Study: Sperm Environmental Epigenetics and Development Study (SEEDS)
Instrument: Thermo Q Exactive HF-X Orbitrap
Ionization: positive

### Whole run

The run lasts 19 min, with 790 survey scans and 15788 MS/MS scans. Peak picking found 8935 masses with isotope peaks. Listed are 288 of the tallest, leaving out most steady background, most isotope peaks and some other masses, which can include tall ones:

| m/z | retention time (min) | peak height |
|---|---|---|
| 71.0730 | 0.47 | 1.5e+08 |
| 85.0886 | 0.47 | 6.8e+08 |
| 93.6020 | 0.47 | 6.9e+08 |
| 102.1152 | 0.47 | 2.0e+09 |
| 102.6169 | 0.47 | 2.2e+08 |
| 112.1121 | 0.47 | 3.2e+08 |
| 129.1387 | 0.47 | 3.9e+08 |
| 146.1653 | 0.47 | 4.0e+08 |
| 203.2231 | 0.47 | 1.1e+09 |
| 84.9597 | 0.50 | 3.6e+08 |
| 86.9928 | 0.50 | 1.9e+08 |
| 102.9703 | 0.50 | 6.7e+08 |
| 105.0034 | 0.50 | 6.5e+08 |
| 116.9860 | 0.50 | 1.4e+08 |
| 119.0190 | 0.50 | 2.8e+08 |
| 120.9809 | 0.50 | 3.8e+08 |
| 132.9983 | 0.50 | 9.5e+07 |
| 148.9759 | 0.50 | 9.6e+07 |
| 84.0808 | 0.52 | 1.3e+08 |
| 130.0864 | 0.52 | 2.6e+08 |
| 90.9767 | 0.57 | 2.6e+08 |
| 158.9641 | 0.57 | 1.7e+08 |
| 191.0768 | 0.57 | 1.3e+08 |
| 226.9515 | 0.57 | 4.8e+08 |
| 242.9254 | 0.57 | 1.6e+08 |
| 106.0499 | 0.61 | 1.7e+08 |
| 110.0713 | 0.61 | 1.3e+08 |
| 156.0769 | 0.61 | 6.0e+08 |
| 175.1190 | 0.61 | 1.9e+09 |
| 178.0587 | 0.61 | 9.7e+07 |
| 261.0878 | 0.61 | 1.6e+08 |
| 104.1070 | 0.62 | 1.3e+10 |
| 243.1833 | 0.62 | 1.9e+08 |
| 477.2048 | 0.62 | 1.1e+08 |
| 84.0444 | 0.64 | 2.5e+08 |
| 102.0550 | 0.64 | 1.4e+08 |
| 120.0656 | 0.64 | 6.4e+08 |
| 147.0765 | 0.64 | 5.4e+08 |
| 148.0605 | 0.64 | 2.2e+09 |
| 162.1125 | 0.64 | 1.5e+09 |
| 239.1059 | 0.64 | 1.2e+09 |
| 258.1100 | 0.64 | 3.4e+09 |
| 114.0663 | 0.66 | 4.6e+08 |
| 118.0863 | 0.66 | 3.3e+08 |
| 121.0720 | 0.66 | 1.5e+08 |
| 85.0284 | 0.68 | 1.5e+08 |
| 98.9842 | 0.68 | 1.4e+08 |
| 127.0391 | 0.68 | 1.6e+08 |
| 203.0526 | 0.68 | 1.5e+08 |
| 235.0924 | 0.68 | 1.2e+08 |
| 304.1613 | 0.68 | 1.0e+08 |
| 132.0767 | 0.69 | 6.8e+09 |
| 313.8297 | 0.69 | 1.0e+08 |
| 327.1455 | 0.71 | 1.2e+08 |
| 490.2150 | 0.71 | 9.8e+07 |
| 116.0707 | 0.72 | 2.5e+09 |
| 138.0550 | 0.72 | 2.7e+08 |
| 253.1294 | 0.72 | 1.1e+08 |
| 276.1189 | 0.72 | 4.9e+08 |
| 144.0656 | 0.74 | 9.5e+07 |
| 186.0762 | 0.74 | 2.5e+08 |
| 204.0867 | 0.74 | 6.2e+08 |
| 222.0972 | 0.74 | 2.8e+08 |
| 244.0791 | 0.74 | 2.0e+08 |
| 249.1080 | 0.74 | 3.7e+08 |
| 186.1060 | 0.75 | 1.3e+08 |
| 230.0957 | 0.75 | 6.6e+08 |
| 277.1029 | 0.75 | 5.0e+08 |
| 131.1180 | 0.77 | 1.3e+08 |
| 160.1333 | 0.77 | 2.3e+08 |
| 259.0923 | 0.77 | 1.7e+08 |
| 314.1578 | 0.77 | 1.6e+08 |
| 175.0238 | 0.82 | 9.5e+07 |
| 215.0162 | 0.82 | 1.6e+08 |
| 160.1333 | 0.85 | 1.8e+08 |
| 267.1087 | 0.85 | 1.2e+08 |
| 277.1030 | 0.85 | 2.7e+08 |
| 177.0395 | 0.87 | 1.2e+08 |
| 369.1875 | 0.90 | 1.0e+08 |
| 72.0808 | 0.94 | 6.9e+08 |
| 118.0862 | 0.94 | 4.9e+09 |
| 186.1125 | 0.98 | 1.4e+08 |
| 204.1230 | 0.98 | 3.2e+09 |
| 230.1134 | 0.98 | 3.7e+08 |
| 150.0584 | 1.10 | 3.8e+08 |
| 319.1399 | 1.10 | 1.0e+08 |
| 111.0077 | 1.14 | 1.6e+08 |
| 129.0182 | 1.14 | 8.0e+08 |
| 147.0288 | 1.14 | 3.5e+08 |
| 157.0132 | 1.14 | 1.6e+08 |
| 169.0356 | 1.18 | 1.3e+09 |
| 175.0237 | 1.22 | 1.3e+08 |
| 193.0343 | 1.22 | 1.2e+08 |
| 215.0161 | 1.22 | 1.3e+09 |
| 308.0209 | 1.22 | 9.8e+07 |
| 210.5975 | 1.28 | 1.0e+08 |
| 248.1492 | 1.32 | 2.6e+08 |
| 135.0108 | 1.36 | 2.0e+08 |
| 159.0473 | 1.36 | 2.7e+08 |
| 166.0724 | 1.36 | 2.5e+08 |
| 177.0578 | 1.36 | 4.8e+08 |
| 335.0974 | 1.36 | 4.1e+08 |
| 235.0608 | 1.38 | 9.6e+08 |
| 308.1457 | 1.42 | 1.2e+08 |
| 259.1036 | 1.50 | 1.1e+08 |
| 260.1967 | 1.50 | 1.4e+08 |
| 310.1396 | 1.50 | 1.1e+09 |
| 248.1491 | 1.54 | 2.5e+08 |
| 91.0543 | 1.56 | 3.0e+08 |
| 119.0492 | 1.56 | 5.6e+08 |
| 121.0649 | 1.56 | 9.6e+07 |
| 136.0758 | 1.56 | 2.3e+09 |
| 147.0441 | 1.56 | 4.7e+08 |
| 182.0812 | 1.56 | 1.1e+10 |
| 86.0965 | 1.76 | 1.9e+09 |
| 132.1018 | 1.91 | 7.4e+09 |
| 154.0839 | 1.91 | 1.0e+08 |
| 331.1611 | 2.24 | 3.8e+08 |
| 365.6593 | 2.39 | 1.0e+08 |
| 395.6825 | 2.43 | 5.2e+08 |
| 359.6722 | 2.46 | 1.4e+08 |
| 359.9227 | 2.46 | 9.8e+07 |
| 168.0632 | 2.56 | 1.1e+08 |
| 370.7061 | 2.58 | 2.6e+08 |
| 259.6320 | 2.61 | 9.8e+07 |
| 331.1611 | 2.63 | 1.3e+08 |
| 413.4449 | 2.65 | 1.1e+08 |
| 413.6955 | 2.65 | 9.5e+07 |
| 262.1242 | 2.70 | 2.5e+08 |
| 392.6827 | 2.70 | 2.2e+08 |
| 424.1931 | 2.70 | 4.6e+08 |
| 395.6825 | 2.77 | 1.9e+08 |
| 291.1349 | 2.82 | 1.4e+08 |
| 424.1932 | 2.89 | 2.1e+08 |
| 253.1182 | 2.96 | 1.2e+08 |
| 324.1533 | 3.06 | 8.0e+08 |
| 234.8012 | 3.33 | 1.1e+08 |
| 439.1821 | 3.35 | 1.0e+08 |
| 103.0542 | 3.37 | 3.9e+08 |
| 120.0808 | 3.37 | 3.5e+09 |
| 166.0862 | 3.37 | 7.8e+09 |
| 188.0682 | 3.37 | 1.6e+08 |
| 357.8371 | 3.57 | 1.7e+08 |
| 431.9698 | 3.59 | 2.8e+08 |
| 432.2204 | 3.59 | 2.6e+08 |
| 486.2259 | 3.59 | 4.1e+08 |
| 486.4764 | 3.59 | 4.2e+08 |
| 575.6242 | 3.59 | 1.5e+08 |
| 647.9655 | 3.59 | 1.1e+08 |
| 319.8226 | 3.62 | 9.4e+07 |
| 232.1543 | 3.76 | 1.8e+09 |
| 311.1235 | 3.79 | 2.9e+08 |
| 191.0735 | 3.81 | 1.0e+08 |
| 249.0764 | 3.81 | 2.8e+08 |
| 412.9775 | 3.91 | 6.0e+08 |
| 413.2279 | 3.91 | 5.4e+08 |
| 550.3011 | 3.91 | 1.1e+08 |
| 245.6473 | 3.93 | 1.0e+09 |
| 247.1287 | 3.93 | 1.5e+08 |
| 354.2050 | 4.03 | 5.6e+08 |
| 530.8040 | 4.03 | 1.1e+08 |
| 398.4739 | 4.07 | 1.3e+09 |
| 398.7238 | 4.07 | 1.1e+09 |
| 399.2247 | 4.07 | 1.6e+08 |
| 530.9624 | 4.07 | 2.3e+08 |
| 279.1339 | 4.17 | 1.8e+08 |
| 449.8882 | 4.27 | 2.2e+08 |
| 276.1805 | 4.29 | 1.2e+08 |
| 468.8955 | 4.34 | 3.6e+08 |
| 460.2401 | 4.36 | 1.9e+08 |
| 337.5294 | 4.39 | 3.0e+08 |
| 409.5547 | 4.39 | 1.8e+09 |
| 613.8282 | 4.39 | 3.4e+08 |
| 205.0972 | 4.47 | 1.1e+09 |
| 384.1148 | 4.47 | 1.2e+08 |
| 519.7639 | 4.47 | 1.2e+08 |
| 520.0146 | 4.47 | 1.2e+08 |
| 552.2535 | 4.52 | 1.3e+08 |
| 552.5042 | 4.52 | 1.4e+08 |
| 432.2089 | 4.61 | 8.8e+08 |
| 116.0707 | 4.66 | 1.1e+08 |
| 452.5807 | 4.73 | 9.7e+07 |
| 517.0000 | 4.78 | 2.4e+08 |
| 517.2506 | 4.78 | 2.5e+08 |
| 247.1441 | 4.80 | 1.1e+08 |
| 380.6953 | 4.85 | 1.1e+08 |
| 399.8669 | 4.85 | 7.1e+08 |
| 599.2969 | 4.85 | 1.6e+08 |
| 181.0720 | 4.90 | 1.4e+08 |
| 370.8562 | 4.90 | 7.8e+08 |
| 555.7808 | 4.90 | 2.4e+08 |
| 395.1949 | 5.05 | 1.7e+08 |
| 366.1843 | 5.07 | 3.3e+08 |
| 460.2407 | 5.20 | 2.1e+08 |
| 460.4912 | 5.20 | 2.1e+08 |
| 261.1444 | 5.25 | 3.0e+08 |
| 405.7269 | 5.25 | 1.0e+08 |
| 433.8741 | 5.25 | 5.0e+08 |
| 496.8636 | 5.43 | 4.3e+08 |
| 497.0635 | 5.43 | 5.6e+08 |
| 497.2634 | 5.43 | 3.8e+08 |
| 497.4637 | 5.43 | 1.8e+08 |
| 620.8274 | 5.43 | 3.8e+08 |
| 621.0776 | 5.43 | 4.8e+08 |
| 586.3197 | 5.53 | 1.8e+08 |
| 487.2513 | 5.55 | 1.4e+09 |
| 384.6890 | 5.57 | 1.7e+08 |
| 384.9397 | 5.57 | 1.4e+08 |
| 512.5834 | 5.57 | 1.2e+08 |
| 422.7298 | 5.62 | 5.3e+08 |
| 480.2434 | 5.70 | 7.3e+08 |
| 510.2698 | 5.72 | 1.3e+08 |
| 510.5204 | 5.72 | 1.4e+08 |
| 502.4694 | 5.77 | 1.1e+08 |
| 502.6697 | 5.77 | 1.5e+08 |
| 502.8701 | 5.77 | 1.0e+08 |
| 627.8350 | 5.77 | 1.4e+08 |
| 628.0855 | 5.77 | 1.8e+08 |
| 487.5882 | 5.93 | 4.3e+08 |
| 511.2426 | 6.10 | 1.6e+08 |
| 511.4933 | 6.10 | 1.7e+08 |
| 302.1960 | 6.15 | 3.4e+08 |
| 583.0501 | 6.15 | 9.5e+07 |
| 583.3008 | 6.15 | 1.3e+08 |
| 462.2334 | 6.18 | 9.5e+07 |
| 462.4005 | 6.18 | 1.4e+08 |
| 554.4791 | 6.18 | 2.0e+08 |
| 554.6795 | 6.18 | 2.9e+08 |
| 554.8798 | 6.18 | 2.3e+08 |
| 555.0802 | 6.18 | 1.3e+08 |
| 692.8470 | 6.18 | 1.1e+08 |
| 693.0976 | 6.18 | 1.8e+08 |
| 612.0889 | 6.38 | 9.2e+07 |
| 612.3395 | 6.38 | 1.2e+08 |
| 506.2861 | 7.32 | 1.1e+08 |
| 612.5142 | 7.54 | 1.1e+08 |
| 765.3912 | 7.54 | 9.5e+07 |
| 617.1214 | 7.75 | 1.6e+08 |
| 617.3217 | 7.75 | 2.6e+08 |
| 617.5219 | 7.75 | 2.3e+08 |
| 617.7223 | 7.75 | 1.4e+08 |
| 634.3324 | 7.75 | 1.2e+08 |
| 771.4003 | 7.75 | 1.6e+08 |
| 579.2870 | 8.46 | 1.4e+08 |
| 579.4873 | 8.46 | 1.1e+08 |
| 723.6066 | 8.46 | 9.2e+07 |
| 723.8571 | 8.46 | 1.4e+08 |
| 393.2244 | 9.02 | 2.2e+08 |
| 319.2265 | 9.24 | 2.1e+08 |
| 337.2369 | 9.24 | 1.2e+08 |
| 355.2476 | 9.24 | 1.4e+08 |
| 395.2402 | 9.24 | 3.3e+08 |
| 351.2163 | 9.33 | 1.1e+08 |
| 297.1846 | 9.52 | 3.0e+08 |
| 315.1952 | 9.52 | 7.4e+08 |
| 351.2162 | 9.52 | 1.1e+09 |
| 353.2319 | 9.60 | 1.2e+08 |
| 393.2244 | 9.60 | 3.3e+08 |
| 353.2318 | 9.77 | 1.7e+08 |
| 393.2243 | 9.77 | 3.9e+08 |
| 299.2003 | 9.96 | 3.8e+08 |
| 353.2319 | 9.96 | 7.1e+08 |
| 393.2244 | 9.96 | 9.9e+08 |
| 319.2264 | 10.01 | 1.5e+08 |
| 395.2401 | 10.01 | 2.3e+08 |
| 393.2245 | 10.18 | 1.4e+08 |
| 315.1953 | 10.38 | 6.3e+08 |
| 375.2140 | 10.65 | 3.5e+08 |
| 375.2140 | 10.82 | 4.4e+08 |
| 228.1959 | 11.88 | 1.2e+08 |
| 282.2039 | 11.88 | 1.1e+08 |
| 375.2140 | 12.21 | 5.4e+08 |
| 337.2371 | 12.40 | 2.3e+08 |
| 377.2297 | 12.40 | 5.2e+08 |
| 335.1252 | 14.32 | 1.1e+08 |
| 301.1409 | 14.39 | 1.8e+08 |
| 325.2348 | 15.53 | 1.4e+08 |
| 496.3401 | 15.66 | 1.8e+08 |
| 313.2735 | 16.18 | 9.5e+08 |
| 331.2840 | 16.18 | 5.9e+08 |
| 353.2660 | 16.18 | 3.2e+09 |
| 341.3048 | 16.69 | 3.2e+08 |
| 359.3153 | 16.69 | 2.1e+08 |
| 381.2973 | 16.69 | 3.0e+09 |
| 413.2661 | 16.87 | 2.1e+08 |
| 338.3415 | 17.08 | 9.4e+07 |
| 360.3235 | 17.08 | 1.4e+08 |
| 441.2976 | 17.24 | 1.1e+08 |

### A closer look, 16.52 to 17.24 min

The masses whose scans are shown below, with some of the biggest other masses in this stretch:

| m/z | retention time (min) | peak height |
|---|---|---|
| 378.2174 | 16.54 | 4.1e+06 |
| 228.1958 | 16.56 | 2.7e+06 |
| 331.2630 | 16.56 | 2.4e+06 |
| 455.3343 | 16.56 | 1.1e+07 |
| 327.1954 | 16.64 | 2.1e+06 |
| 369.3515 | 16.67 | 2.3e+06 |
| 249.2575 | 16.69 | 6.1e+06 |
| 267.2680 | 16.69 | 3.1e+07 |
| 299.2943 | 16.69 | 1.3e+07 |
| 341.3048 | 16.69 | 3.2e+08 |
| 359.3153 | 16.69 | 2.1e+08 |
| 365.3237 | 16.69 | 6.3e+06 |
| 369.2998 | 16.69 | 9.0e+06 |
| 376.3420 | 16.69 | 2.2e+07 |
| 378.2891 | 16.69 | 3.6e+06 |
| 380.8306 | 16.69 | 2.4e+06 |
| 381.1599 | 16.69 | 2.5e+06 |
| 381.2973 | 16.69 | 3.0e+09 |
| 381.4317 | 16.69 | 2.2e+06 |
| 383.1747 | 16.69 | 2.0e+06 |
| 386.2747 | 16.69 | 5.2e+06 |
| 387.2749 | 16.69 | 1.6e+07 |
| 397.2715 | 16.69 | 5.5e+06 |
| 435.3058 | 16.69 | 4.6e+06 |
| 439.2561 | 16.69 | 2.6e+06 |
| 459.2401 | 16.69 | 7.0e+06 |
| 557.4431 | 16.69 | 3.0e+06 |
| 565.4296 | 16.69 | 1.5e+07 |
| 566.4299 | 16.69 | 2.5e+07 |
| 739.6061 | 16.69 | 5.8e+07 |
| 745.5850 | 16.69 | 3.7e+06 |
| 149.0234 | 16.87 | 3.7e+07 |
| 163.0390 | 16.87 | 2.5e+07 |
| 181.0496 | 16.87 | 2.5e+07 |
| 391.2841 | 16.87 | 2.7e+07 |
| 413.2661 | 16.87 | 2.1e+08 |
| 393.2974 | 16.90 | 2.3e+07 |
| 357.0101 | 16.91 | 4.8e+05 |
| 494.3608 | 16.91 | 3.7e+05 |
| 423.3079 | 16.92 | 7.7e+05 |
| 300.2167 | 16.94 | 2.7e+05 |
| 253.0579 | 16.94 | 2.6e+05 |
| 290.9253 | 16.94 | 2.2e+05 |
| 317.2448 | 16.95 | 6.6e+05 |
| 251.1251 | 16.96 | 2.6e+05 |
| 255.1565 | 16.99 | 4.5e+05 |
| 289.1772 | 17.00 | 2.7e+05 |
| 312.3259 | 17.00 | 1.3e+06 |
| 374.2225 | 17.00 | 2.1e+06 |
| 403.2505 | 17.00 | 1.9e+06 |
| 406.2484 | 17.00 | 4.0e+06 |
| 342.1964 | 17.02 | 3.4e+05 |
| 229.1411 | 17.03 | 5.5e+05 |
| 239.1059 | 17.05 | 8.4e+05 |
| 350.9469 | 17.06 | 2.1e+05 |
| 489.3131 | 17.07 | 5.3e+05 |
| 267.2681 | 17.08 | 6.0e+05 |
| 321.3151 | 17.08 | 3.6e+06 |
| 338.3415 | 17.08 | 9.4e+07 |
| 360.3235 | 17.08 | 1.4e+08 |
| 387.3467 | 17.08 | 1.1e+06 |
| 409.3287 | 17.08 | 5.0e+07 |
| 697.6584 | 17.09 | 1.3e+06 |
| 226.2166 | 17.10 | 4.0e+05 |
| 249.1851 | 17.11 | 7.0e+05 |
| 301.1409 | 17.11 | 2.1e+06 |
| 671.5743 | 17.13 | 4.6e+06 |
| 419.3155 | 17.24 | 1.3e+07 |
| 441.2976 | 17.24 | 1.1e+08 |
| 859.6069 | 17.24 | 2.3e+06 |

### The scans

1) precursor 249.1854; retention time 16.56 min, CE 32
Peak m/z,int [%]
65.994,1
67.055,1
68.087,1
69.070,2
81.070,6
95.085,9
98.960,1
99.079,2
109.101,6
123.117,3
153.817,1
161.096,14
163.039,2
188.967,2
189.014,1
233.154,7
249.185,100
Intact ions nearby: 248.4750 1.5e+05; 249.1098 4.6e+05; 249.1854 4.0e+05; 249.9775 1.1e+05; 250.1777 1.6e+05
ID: The ion is C16H25O2+. Confidence 0.97.
Assigned peaks: 249.185 precursor; 233.154 C15H21O2+ (loss of CH4); 161.096 C11H13O+ (loss of C5H12O); 123.117 C9H15+; 109.101 C8H13+; 95.085 C7H11+; 81.070 C6H9+; 69.070 C5H9+; 67.055 C5H7+

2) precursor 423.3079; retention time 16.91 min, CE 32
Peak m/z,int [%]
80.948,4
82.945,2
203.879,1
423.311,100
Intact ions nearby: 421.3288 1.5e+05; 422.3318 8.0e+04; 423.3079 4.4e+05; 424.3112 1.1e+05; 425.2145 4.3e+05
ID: Ion formula probably C23H44NaO5+. Another ion of the same compound would help confirm this.

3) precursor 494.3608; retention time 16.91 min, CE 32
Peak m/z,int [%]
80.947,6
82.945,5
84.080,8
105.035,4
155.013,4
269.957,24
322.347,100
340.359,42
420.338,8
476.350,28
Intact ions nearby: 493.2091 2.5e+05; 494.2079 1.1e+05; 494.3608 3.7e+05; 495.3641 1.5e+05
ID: Probably LPE O-20:1, C25H52NO6P, as [M+H]+. Confidence 0.88.
Assigned peaks: 476.350 C25H51NO5P+ (loss of H2O); 340.359 C22H46NO+; 322.347 C22H44N+; 84.080 C5H10N+

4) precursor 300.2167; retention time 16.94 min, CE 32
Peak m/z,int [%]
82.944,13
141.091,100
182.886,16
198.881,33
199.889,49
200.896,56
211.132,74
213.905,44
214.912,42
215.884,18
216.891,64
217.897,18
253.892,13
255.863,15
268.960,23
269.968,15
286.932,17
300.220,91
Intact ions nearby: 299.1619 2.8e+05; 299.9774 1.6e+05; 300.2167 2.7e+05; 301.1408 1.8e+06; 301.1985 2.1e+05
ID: Low-mass fragments fit 141.091 C8H13O2+.

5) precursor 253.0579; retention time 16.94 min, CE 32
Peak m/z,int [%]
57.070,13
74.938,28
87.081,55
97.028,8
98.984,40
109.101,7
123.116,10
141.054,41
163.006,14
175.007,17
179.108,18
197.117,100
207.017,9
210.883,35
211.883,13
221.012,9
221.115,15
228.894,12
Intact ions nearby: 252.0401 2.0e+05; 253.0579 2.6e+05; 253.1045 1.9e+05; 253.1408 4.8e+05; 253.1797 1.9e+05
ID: Low-mass fragments fit 141.054 C7H9O3+, 97.028 C5H5O2+, 87.081 C5H11O+, 57.070 C4H9+. The spectrum may be mixed.

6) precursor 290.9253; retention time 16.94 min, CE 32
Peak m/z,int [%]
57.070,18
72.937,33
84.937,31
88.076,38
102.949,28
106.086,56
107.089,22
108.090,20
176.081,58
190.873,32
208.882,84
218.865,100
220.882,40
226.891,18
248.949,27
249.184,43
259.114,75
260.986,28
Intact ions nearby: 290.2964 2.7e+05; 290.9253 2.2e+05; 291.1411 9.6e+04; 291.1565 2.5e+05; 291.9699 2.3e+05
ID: Likely inorganic or metal-containing ion. Confidence 0.80. The spectrum may be mixed.

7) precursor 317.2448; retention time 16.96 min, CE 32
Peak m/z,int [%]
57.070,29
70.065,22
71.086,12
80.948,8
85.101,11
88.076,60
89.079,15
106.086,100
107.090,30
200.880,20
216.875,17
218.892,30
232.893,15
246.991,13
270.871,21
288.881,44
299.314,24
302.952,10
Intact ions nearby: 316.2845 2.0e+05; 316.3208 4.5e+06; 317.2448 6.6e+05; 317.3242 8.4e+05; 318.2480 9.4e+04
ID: Low-mass fragments fit 106.086 C4H12NO2+, 88.076 C4H10NO+, 85.101 C6H13+, 71.086 C5H11+, 70.065 C4H8N+, 57.070 C4H9+. Possible markers: 70.065 (proline immonium). The spectrum may be mixed.

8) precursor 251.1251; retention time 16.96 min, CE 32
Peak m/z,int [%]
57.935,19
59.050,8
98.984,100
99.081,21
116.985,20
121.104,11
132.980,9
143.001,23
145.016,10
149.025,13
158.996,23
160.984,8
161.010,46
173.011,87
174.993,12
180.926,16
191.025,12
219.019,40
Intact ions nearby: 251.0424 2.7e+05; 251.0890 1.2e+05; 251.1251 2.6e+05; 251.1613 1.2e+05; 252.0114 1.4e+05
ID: Low-mass fragments fit 99.081 C6H11O+, 59.050 C3H7O+. The spectrum may be mixed.

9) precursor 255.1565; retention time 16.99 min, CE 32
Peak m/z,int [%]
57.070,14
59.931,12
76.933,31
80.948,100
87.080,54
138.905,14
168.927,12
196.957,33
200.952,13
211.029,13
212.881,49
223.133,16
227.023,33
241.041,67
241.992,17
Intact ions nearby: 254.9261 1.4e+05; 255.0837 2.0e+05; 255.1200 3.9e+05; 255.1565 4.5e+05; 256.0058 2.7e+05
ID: Low-mass fragments fit 87.080 C5H11O+, 57.070 C4H9+. The spectrum may be mixed.

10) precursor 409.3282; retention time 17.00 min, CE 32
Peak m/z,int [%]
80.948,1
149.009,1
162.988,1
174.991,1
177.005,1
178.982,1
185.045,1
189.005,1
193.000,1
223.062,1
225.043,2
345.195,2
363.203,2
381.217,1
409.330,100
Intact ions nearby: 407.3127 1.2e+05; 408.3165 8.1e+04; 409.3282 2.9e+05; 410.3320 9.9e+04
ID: Ion formula probably C23H46NaO4+. Another ion of the same compound would help confirm this.

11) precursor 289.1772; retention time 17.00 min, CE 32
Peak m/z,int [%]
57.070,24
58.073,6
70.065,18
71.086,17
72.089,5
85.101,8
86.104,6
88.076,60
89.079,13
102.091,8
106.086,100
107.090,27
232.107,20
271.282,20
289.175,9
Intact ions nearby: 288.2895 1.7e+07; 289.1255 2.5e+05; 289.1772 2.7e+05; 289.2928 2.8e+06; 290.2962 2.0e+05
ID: Low-mass fragments fit 106.086 C4H12NO2+, 88.076 C4H10NO+, 85.101 C6H13+, 71.086 C5H11+, 70.065 C4H8N+, 57.070 C4H9+. Possible markers: 70.065 (proline immonium). The spectrum may be mixed.

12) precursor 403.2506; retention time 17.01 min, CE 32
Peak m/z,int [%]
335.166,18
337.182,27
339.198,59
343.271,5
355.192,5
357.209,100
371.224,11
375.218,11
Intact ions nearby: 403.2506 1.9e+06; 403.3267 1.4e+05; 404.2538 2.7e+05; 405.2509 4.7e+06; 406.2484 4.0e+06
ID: Mass differences fit CH4O to 371.224, C2H6O to 357.209.

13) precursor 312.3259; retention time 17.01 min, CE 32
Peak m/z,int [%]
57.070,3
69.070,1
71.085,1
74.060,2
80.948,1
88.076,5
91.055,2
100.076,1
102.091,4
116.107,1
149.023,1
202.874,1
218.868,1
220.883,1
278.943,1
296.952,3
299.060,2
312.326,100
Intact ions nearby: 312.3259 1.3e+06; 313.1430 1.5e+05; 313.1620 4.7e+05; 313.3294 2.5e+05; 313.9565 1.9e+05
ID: Likely formula C20H41NO ([M+H]+, ion C20H42NO+). Confidence 0.98. Likely class: Fatty Acyls.
Assigned peaks: 312.326 precursor; 116.107 C6H14NO+; 102.091 C5H12NO+; 100.076 C5H10NO+; 88.076 C4H10NO+; 74.060 C3H8NO+; 71.085 C5H11+; 69.070 C5H9+; 57.070 C4H9+
Ranked candidates for C20H41NO [M+H]+: Icosanamide, CCCCCCCCCCCCCCCCCCCC(N)=O (48%); not listed (52%)

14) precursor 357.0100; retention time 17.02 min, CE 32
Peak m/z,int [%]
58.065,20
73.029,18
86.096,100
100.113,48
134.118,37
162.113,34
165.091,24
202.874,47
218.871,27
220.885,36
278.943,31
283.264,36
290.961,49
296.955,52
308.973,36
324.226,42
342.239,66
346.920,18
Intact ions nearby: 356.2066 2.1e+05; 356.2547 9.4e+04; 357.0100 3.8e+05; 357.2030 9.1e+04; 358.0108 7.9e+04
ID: Likely inorganic or metal-containing ion. Confidence 0.80.

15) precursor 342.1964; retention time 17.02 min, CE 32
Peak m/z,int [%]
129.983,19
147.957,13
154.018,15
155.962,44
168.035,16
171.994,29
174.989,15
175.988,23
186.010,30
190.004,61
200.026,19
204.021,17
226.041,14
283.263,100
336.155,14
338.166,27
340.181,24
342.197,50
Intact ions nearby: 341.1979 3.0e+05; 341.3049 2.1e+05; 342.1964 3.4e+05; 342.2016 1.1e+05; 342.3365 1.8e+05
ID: Not annotated. The spectrum may be mixed.

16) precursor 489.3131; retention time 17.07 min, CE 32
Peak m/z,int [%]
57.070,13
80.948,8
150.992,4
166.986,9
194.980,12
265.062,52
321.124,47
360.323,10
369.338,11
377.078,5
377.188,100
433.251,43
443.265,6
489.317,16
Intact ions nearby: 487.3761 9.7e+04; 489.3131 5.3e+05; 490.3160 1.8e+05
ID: Likely formula C29H45O4P ([M+H]+, ion C29H46O4P+). Confidence 0.92. Likely class: Organic phosphoric acids and derivatives.
Assigned peaks: 489.317 precursor; 433.251 C25H38O4P+ (loss of C4H8); 377.188 C21H30O4P+; 321.124 C17H22O4P+; 265.062 C13H14O4P+; 57.070 C4H9+

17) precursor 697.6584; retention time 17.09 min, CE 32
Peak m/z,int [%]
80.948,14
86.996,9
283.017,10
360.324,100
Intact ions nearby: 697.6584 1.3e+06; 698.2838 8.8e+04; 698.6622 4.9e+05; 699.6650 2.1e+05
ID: The ion is C44H86N2NaO2+. Another ion of the same compound would help confirm this. Confidence 0.97.
Assigned peaks: 360.324 C22H43NNaO+

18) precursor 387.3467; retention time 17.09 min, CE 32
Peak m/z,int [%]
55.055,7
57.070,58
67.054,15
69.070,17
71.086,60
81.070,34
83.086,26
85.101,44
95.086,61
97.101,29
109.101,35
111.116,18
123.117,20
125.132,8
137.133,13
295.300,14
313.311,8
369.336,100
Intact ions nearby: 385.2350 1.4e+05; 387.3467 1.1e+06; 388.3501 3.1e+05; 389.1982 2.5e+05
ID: A weak lead: MG 20:0, C23H46O4, [M+H]+. Confidence 0.66.
Assigned peaks: 369.336 C23H45O3+ (loss of H2O); 313.311 C20H41O2+ (loss of C3H6O2); 295.300 C20H39O+ (loss of C3H8O3); 137.133 C10H17+; 125.132 C9H17+; 123.117 C9H15+; 111.116 C8H15+; 109.101 C8H13+; 97.101 C7H13+; 95.086 C7H11+; 85.101 C6H13+; 83.086 C6H11+; 81.070 C6H9+; 71.086 C5H11+; 69.070 C5H9+; 67.054 C5H7+; 57.070 C4H9+; 55.055 C4H7+

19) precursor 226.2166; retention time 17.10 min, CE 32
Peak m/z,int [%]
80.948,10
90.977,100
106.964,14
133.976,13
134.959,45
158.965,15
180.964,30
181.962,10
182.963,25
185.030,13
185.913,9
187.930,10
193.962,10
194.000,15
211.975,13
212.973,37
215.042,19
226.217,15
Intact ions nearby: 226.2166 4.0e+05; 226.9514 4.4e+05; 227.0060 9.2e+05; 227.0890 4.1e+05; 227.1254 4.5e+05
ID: The ion is C14H28NO+. This scan alone may not settle the call. Much of the strong signal is not assigned to this ion. The spectrum may be mixed.

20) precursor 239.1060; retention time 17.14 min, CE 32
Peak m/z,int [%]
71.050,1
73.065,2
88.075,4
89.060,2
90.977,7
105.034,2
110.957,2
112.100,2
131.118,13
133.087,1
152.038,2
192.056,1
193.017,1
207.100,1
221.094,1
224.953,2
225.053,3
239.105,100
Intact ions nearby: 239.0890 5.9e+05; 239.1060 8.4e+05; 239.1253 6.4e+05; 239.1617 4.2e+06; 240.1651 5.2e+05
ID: Tentatively 4-(2-Hydroxyethyl)-1-piperazineethanesulfonic acid, O=S(=O)(O)CCN1CCN(CCO)CC1 (C8H18N2O4S, [M+H]+). This spectrum alone may not be enough to confirm it. Confidence 0.58. The spectrum may be mixed.
Assigned peaks: 239.105 precursor; 152.038 C4H10NO3S+ (loss of C4H9NO); 131.118 C6H15N2O+; 105.034 C7H5O+; 89.060 C4H9O2+; 88.075 C4H10NO+; 73.065 C4H9O+; 71.050 C4H7O+
Ranked candidates for C8H18N2O4S [M+H]+: 4-(2-Hydroxyethyl)-1-piperazineethanesulfonic acid, O=S(=O)(O)CCN1CCN(CCO)CC1 (58%); not listed (42%)

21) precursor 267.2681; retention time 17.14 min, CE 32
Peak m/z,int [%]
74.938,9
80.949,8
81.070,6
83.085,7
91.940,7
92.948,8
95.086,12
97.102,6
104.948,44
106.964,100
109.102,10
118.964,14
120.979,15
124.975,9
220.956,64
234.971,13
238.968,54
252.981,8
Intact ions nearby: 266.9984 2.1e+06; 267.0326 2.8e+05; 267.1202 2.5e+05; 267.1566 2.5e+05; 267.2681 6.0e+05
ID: Ion formula probably C18H35O+. Much of the strong signal is not assigned to this ion. The spectrum may be mixed.

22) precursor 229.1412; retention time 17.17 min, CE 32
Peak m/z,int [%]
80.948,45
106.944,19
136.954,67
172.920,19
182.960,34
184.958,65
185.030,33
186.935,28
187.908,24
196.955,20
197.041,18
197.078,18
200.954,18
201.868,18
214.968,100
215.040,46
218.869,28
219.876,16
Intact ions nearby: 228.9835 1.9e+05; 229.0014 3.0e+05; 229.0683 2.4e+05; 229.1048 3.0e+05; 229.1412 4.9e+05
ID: Likely inorganic or metal-containing ion. Confidence 0.80. The spectrum may be mixed.

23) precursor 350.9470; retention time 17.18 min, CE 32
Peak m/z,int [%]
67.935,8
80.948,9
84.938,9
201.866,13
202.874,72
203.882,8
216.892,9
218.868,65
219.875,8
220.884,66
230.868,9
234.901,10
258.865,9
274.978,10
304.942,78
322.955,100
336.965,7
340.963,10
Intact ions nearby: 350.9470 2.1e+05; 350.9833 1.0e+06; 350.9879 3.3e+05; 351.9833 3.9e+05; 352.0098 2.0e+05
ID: Likely inorganic or metal-containing ion. Confidence 0.80. The spectrum may be mixed.

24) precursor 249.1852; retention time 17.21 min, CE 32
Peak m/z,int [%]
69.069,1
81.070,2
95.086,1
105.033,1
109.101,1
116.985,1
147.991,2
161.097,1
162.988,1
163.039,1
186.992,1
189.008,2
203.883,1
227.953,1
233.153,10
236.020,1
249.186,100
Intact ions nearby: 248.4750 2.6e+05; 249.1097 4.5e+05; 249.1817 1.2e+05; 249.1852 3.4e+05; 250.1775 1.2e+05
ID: Ion formula probably C16H25O2+. This scan alone may not settle the call. Confidence 0.80. The spectrum may be mixed.
Assigned peaks: 249.186 precursor; 233.153 C15H21O2+ (loss of CH4); 109.101 C8H13+; 105.033 C7H5O+; 95.086 C7H11+; 81.070 C6H9+; 69.069 C5H9+

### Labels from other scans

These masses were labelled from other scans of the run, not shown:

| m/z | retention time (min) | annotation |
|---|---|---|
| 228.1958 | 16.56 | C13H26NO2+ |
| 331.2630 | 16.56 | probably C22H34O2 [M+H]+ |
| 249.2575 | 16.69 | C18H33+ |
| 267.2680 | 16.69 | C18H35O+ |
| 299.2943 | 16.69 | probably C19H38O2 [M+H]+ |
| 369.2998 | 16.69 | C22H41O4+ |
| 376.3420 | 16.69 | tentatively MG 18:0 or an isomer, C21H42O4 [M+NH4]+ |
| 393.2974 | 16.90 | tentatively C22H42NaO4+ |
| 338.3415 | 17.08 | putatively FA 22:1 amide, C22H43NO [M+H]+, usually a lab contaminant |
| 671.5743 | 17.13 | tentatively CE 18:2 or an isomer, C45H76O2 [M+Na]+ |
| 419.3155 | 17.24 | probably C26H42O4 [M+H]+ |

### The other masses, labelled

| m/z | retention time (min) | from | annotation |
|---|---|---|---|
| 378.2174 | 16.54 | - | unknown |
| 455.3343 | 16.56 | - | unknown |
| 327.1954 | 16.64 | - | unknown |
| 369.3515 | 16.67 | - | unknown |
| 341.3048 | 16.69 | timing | probably [M+H-H2O]+ of the molecule that gives 376.3420 (tentatively MG 18:0 or an isomer) |
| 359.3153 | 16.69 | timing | probably [M+H]+ of the molecule that gives 376.3420 (tentatively MG 18:0 or an isomer) |
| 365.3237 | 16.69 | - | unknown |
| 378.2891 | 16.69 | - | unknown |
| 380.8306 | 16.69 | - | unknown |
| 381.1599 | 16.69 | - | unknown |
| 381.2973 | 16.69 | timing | probably [M+Na]+ of the molecule that gives 376.3420 (tentatively MG 18:0 or an isomer) |
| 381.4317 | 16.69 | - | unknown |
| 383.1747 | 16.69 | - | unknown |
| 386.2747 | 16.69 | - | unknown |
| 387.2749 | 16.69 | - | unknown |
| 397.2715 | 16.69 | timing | probably [M+K]+ of the molecule that gives 376.3420 (tentatively MG 18:0 or an isomer) |
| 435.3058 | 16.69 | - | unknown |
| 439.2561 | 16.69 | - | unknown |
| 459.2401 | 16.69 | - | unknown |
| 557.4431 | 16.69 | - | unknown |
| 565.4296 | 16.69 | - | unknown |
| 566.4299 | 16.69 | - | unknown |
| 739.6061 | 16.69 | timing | probably [2M+Na]+ of the molecule that gives 376.3420 (tentatively MG 18:0 or an isomer) |
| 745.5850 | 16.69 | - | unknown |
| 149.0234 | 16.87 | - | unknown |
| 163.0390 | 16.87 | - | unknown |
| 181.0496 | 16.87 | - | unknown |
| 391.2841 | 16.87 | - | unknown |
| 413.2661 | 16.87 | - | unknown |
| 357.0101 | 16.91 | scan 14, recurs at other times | probably an inorganic or metal-containing ion (perhaps background, or a peak's tail) |
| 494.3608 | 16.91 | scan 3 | likely LPE O-20:1, C25H52NO6P [M+H]+ |
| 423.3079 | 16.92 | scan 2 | tentatively C23H44NaO5+ |
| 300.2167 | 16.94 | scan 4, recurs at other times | unknown (perhaps background, or a peak's tail) |
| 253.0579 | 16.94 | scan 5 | unknown |
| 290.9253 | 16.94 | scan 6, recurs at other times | probably an inorganic or metal-containing ion (perhaps background, or a peak's tail) |
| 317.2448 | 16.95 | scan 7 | unknown |
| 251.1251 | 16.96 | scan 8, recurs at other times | unknown (perhaps background, or a peak's tail) |
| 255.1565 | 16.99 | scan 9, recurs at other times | unknown (perhaps background, or a peak's tail) |
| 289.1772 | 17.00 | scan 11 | unknown |
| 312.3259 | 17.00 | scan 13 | probably C20H41NO [M+H]+ |
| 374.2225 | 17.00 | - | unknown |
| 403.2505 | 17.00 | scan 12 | unknown |
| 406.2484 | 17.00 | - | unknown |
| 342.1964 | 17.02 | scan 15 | unknown |
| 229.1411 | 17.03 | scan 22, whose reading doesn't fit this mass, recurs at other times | unknown (perhaps background, or a peak's tail) |
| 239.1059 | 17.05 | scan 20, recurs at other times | tentatively 4-(2-Hydroxyethyl)-1-piperazineethanesulfonic acid, C8H18N2O4S [M+H]+ (the spectrum may be mixed), usually a lab contaminant (perhaps background, or a peak's tail) |
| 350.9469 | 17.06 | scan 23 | probably an inorganic or metal-containing ion |
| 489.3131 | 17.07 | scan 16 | probably C29H45O4P [M+H]+ |
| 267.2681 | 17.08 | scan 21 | tentatively C18H35O+ (the spectrum may be mixed) |
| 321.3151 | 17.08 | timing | probably [M+H-NH3]+ of the molecule that gives 338.3415 (putatively FA 22:1 amide), usually a lab contaminant |
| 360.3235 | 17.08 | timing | probably [M+Na]+ of the molecule that gives 338.3415 (putatively FA 22:1 amide), usually a lab contaminant |
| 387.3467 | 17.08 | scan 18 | tentatively MG 20:0, C23H46O4 [M+H]+ |
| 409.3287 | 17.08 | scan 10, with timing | probably [M+Na]+ of the molecule that gives 387.3467 (tentatively MG 20:0) |
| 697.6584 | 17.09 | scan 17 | probably C44H86N2NaO2+ |
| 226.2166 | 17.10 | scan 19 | probably C14H28NO+ (the spectrum may be mixed) |
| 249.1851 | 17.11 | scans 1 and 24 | C16H25O2+ |
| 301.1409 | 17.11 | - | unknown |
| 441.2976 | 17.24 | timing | probably [M+Na]+ of the molecule that gives 419.3155 (C26H42O4) |
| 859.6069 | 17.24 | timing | probably [2M+Na]+ of the molecule that gives 419.3155 (C26H42O4) |

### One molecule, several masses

- At 16.69 min, 6 masses probably come from one molecule, tentatively MG 18:0 or an isomer (C21H42O4): 376.3420 [M+NH4]+, 359.3153 [M+H]+, 381.2973 [M+Na]+, 397.2715 [M+K]+, 341.3048 [M+H-H2O]+ and 739.6061 [2M+Na]+.
- At 17.08 min, 3 masses probably come from one molecule, putatively FA 22:1 amide (C22H43NO), usually a lab contaminant: 338.3415 [M+H]+, 360.3235 [M+Na]+ and 321.3151 [M+H-NH3]+.
- At 17.08 min, 2 masses probably come from one molecule, tentatively MG 20:0 (C23H46O4): 387.3467 [M+H]+ and 409.3287 [M+Na]+.
- At 17.24 min, 3 masses probably come from one molecule, C26H42O4: 419.3155 [M+H]+, 441.2976 [M+Na]+ and 859.6069 [2M+Na]+.